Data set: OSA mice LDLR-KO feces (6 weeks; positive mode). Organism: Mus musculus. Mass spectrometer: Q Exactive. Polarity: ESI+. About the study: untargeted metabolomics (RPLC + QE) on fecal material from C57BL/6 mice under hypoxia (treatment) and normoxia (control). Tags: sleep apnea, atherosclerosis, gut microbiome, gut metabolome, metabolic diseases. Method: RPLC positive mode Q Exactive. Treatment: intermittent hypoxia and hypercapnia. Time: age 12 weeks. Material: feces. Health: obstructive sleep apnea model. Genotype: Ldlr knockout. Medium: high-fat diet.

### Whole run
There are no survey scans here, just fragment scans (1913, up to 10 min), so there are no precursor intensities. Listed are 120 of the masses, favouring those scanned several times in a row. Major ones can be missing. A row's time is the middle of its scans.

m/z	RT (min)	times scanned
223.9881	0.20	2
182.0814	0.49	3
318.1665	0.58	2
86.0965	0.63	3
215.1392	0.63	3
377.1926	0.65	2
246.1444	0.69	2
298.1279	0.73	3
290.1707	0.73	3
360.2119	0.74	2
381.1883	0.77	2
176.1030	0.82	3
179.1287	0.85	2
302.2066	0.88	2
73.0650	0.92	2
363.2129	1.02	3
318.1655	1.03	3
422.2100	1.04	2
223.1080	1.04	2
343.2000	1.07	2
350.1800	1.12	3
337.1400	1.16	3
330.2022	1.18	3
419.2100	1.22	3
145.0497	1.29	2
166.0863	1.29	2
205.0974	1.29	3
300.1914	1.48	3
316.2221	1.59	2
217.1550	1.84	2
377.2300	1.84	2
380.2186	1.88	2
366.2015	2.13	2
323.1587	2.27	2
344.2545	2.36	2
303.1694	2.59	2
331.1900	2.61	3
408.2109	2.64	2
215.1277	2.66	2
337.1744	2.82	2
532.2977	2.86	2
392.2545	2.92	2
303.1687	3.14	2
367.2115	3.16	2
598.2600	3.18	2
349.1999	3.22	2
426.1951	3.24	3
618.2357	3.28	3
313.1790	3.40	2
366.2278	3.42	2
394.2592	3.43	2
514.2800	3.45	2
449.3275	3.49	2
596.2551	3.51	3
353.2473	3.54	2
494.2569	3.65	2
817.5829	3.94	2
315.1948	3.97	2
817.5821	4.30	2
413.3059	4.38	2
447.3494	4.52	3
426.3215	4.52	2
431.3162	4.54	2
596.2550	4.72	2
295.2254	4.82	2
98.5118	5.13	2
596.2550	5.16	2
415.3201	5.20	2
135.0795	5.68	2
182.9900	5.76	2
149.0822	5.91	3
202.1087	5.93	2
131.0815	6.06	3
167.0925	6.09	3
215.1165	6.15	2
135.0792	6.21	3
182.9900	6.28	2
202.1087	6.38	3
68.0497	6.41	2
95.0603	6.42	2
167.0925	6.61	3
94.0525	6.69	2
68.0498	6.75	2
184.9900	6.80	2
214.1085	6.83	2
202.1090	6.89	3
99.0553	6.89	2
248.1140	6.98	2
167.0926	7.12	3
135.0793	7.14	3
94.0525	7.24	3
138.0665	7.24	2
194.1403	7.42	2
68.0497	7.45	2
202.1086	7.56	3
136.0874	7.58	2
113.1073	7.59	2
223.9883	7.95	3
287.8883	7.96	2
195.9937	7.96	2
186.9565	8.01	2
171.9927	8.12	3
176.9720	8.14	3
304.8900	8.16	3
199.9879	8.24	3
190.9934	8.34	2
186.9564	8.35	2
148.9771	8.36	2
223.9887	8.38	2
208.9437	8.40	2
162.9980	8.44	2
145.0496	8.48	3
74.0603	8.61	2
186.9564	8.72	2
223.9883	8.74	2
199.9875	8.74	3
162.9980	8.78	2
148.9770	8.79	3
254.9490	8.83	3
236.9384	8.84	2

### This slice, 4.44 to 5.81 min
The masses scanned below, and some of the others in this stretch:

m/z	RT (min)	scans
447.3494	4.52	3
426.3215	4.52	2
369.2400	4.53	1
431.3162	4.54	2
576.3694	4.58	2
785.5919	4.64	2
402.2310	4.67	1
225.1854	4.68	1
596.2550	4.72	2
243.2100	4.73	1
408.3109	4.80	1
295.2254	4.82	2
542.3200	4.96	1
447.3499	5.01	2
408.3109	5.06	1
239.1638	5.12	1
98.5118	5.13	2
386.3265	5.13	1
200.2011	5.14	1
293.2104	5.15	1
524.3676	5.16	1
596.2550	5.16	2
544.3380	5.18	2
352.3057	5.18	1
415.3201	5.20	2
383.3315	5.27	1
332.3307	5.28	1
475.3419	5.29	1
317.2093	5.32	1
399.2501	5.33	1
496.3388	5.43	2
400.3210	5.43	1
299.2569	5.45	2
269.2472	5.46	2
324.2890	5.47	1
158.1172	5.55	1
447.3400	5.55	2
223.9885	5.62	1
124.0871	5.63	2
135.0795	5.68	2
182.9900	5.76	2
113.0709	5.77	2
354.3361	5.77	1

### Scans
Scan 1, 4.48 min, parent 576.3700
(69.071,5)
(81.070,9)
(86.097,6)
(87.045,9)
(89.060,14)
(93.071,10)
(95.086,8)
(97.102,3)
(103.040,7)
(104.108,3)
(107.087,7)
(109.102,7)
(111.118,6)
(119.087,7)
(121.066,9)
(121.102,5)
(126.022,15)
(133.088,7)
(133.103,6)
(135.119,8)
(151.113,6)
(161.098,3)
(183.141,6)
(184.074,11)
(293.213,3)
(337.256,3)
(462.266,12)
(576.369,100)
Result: Small ions: 104.108 C5H14NO+, 97.102 C7H13+, 95.086 C7H11+, 93.071 C7H9+, 89.060 C4H9O2+, 87.045 C4H7O2+, 86.097 C5H12N+, 81.070 C6H9+, 69.071 C5H9+. Possible markers: 104.108 (choline), 89.060 (polyethylene glycol unit).

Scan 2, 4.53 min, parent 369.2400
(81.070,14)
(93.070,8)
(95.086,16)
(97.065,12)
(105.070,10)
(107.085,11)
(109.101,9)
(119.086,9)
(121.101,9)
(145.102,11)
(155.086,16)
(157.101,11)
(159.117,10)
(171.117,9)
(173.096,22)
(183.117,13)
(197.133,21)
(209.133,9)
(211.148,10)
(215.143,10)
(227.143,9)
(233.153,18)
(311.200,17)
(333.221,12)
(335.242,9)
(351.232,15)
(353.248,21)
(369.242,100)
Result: The ion is C24H33O3+. Likely class: Steroids and steroid derivatives.
Peak assignments: 369.242 = precursor; 351.232 = C24H31O2+; 333.221 = C24H29O+; 311.200 = C21H27O2+; 233.153 = C15H21O2+; 227.143 = C16H19O+; 215.143 = C15H19O+; 211.148 = C16H19+; 209.133 = C16H17+; 197.133 = C15H17+; 183.117 = C14H15+; 173.096 = C12H13O+; 171.117 = C13H15+; 159.117 = C12H15+; 157.101 = C12H13+; 155.086 = C12H11+; 145.102 = C11H13+; 121.101 = C9H13+; 119.086 = C9H11+; 109.101 = C8H13+; 107.085 = C8H11+; 105.070 = C8H9+; 97.065 = C6H9O+; 95.086 = C7H11+; 93.070 = C7H9+; 81.070 = C6H9+
Possible structures (probability): 12alpha-hydroxy-3-oxochola-4,6-dien-24-oate, CC(CCC(=O)O)C1CCC2C3C=CC4=CC(=O)CCC4(C)C3CC(O)C12C as [M+H-H2O]+: 0.23; CC1C2C3C=CC4=CC(=O)CCC4(C)C3CCC2(C)C2(CCC(=O)O2)C1C as [M+H]+: 0.04; CC(C=CC(=O)O)C1CCC2C3C=CC4=CC(=O)CCC4(C)C3CCC12C as [M+H]+: 0.04; CC(CCC(=O)O)C1CCC2C3C(=O)C=C4C=C(O)CCC4(C)C3CCC12C as [M+H-H2O]+: 0.03; something else: 0.66

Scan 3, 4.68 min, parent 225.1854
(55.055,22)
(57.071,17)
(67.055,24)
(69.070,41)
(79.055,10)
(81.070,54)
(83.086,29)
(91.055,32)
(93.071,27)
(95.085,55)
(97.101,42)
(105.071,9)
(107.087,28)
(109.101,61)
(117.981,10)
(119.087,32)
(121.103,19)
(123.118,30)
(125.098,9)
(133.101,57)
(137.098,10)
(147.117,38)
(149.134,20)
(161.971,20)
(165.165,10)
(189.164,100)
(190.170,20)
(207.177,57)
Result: The ion is C14H25O2+.
Peak assignments: 189.164 = C14H21+; 165.165 = C12H21+; 147.117 = C11H15+; 109.101 = C8H13+; 107.087 = C8H11+; 105.071 = C8H9+; 97.101 = C7H13+; 95.085 = C7H11+; 93.071 = C7H9+; 91.055 = C7H7+; 83.086 = C6H11+; 81.070 = C6H9+; 79.055 = C6H7+; 69.070 = C5H9+; 67.055 = C5H7+; 57.071 = C4H9+; 55.055 = C4H7+

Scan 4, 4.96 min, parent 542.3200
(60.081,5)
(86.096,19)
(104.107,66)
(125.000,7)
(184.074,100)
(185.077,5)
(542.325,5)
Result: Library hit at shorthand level: LPC 20:5 | C28H48NO7P | [M+H]+.
Peak assignments: 542.325 = precursor; 184.074 = C5H15NO4P+; 125.000 = C2H6O4P+; 104.107 = C5H14NO+; 86.096 = C5H12N+; 60.081 = C3H10N+

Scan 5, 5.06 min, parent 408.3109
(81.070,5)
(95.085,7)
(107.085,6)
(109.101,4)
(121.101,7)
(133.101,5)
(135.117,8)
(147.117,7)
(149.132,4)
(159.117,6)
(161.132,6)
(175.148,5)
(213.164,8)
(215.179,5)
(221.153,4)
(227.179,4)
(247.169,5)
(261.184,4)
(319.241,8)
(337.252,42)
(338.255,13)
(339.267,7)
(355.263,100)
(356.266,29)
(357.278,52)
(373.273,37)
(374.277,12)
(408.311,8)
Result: The ion is C24H42NO4+.
Peak assignments: 408.311 = precursor; 373.273 = C24H37O3+; 355.263 = C24H35O2+; 337.252 = C24H33O+; 319.241 = C24H31+; 261.184 = C17H25O2+; 247.169 = C16H23O2+; 221.153 = C14H21O2+; 215.179 = C16H23+; 213.164 = C16H21+; 175.148 = C13H19+; 161.132 = C12H17+; 159.117 = C12H15+; 149.132 = C11H17+; 147.117 = C11H15+; 135.117 = C10H15+; 133.101 = C10H13+; 121.101 = C9H13+; 109.101 = C8H13+; 107.085 = C8H11+; 95.085 = C7H11+; 81.070 = C6H9+

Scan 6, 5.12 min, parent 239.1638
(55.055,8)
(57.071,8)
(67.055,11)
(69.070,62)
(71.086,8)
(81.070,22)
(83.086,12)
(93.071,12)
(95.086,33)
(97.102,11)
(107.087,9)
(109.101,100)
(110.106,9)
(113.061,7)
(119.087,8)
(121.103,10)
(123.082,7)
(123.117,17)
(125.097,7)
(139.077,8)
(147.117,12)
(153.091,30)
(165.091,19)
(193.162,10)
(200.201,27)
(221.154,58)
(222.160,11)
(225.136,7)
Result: The ion is C14H23O3+.
Peak assignments: 221.154 = C14H21O2+; 165.091 = C10H13O2+; 153.091 = C9H13O2+; 147.117 = C11H15+; 125.097 = C8H13O+; 123.117 = C9H15+; 109.101 = C8H13+; 107.087 = C8H11+; 97.102 = C7H13+; 95.086 = C7H11+; 93.071 = C7H9+; 83.086 = C6H11+; 81.070 = C6H9+; 71.086 = C5H11+; 69.070 = C5H9+; 67.055 = C5H7+; 57.071 = C4H9+; 55.055 = C4H7+

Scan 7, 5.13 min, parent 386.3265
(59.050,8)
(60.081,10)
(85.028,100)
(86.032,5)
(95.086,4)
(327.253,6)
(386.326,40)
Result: Fragments are those of a acylcarnitine. Mass fits CAR 15:0, C22H43NO4, as [M+H]+.
Peak assignments: 386.326 = precursor; 327.253 = C19H35O4+; 95.086 = C7H11+; 85.028 = C4H5O2+; 60.081 = C3H10N+; 59.050 = C3H7O+

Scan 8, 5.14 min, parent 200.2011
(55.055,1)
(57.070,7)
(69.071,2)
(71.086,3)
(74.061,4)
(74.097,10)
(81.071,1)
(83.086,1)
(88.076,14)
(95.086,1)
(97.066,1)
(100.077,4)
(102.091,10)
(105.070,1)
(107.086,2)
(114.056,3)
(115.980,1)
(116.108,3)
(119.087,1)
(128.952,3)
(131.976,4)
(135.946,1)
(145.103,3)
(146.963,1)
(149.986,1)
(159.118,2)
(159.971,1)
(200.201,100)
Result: C12H26NO+; most likely C12H25NO as [M+H]+. No structure assigned.
Peak assignments: 200.201 = precursor; 107.086 = C8H11+; 102.091 = C5H12NO+; 100.077 = C5H10NO+; 97.066 = C6H9O+; 95.086 = C7H11+; 88.076 = C4H10NO+; 83.086 = C6H11+; 81.071 = C6H9+; 74.097 = C4H12N+; 74.061 = C3H8NO+; 71.086 = C5H11+; 69.071 = C5H9+; 57.070 = C4H9+; 55.055 = C4H7+

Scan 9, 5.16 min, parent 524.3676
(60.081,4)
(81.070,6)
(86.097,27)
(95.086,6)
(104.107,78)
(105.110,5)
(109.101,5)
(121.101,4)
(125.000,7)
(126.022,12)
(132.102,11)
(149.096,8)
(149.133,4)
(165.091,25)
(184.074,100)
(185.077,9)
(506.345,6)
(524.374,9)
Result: C26H54NO7P, [M+H]+: LPC 18:0 or an isomer (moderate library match).
Peak assignments: 524.374 = precursor; 184.074 = C5H15NO4P+; 125.000 = C2H6O4P+; 104.107 = C5H14NO+; 95.086 = C7H11+; 86.097 = C5H12N+

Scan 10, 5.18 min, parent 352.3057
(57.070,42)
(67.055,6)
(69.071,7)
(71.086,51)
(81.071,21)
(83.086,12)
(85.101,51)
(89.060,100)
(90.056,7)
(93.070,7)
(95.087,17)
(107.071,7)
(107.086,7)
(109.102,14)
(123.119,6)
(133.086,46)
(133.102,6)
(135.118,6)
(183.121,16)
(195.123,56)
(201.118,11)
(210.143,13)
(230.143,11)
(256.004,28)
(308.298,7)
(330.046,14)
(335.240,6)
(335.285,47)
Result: C18H42NO5+; most likely C18H38O5 as [M+NH4]+. No structure assigned.
Peak assignments: 195.123 = C8H19O5+; 133.102 = C10H13+; 109.102 = C8H13+; 107.086 = C8H11+; 107.071 = C4H11O3+; 95.087 = C7H11+; 93.070 = C7H9+; 85.101 = C6H13+; 83.086 = C6H11+; 81.071 = C6H9+; 71.086 = C5H11+; 69.071 = C5H9+; 67.055 = C5H7+; 57.070 = C4H9+
Possible structures for C18H38O5 [M+NH4]+ (probability): 2-[2-[2-(2-decoxyethoxy)ethoxy]ethoxy]ethanol, CCCCCCCCCCOCCOCCOCCOCCO: 0.44; 2-[2-[2-[2-(8-methylnonoxy)ethoxy]ethoxy]ethoxy]ethanol, CC(C)CCCCCCCOCCOCCOCCOCCO: 0.04; something else: 0.52

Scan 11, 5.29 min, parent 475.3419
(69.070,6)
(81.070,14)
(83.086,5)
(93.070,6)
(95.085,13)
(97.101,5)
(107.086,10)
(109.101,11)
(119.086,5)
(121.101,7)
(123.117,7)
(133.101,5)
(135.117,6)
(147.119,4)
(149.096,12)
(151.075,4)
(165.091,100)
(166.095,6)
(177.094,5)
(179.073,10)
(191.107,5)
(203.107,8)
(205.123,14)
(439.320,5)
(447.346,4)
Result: The ion is C29H47O5+.
Peak assignments: 447.346 = C28H47O4+; 439.320 = C29H43O3+; 205.123 = C13H17O2+; 203.107 = C13H15O2+; 191.107 = C12H15O2+; 165.091 = C10H13O2+; 151.075 = C9H11O2+; 149.096 = C10H13O+; 135.117 = C10H15+; 133.101 = C10H13+; 123.117 = C9H15+; 121.101 = C9H13+; 119.086 = C9H11+; 109.101 = C8H13+; 107.086 = C8H11+; 97.101 = C7H13+; 95.085 = C7H11+; 93.070 = C7H9+; 83.086 = C6H11+; 81.070 = C6H9+; 69.070 = C5H9+

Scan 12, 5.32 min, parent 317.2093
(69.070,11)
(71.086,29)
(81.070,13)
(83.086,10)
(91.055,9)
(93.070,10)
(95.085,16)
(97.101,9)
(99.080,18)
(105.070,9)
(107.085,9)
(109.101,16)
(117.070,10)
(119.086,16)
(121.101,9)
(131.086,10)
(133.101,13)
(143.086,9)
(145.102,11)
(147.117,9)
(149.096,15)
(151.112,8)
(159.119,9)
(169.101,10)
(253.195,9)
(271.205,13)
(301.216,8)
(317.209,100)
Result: C18H30NaO3+; most likely C18H30O3 as [M+Na]+. No structure assigned.
Peak assignments: 317.209 = precursor; 271.205 = C17H28NaO+; 169.101 = C13H13+; 151.112 = C10H15O+; 149.096 = C10H13O+; 147.117 = C11H15+; 145.102 = C11H13+; 143.086 = C11H11+; 133.101 = C10H13+; 131.086 = C10H11+; 121.101 = C9H13+; 119.086 = C9H11+; 117.070 = C9H9+; 109.101 = C8H13+; 107.085 = C8H11+; 105.070 = C8H9+; 99.080 = C6H11O+; 97.101 = C7H13+; 95.085 = C7H11+; 93.070 = C7H9+; 91.055 = C7H7+; 83.086 = C6H11+; 81.070 = C6H9+; 71.086 = C5H11+; 69.070 = C5H9+

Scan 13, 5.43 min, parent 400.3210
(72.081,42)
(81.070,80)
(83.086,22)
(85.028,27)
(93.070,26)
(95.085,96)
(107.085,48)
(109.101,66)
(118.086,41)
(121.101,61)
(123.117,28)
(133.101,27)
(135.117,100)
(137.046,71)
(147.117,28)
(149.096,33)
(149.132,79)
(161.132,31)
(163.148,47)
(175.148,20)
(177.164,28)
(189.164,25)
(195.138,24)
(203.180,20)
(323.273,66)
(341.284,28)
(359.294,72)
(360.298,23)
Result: Tentative composition C26H42NO2+.
Peak assignments: 359.294 = C24H39O2+; 341.284 = C24H37O+; 323.273 = C24H35+; 203.180 = C15H23+; 195.138 = C12H19O2+; 189.164 = C14H21+; 177.164 = C13H21+; 175.148 = C13H19+; 163.148 = C12H19+; 161.132 = C12H17+; 149.132 = C11H17+; 149.096 = C10H13O+; 147.117 = C11H15+; 135.117 = C10H15+; 133.101 = C10H13+; 123.117 = C9H15+; 121.101 = C9H13+; 118.086 = C5H12NO2+; 109.101 = C8H13+; 107.085 = C8H11+; 95.085 = C7H11+; 93.070 = C7H9+; 85.028 = C4H5O2+; 83.086 = C6H11+; 81.070 = C6H9+; 72.081 = C4H10N+

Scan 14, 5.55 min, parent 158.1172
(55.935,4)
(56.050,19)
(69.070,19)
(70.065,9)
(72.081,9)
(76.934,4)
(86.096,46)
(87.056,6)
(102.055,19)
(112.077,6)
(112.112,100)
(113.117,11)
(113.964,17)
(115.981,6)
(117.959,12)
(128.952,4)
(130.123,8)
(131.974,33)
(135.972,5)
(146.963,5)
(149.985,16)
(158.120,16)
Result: The ion is C8H16NO2+. May be an in-source fragment.
Peak assignments: 130.123 = C7H16NO+; 112.112 = C7H14N+; 102.055 = C4H8NO2+; 86.096 = C5H12N+; 72.081 = C4H10N+; 70.065 = C4H8N+; 69.070 = C5H9+; 56.050 = C3H6N+

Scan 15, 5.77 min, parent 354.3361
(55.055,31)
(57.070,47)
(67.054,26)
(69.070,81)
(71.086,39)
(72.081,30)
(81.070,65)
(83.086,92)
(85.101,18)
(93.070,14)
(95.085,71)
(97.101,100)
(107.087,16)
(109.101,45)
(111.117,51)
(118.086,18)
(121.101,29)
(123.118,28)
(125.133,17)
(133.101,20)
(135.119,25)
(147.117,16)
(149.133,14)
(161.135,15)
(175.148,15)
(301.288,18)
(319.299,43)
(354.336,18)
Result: The ion is C22H44NO2+.
Peak assignments: 354.336 = precursor; 319.299 = C22H39O+; 301.288 = C22H37+; 175.148 = C13H19+; 149.133 = C11H17+; 147.117 = C11H15+; 133.101 = C10H13+; 125.133 = C9H17+; 121.101 = C9H13+; 118.086 = C5H12NO2+; 111.117 = C8H15+; 109.101 = C8H13+; 97.101 = C7H13+; 95.085 = C7H11+; 93.070 = C7H9+; 85.101 = C6H13+; 83.086 = C6H11+; 81.070 = C6H9+; 72.081 = C4H10N+; 71.086 = C5H11+; 69.070 = C5H9+; 67.054 = C5H7+; 57.070 = C4H9+; 55.055 = C4H7+

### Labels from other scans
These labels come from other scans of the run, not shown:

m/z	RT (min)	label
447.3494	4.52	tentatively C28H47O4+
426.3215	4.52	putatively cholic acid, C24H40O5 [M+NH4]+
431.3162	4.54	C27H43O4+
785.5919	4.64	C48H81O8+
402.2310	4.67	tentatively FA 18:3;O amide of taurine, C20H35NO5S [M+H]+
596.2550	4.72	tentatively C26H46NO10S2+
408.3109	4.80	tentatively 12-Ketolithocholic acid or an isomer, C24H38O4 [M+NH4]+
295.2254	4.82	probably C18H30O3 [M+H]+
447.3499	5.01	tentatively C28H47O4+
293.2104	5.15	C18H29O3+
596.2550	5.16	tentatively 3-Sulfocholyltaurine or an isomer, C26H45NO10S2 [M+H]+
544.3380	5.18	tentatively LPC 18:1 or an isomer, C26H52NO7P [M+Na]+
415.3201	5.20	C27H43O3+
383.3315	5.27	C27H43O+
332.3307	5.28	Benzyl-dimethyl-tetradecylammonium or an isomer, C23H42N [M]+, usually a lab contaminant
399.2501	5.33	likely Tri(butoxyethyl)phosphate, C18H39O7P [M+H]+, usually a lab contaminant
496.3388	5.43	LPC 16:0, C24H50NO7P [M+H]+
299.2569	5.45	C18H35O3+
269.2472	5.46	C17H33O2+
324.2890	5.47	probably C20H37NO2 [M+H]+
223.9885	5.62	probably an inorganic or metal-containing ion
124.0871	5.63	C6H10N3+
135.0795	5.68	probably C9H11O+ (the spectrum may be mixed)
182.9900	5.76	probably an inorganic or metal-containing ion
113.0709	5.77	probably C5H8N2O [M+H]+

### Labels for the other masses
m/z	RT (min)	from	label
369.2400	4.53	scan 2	C24H33O3+
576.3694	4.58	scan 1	no label
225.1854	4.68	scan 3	C14H25O2+
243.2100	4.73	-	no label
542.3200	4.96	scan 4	putatively LPC 20:5, C28H48NO7P [M+H]+
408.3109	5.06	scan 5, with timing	C24H42NO4+, though it may just be [M+Na]+ of the molecule that gives 386.3265 (CAR 15:0)
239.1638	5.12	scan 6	C14H23O3+
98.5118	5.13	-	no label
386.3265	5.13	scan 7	CAR 15:0, C22H43NO4 [M+H]+
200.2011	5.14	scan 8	probably C12H25NO [M+H]+
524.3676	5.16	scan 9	tentatively LPC 18:0 or an isomer, C26H54NO7P [M+H]+
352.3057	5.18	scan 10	probably C18H38O5 [M+NH4]+
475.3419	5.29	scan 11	C29H47O5+
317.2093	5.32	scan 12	probably C18H30O3 [M+Na]+
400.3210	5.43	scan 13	tentatively C26H42NO2+
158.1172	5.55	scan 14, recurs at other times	C8H16NO2+ (perhaps background, or a peak's tail)
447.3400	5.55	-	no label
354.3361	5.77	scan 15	C22H44NO2+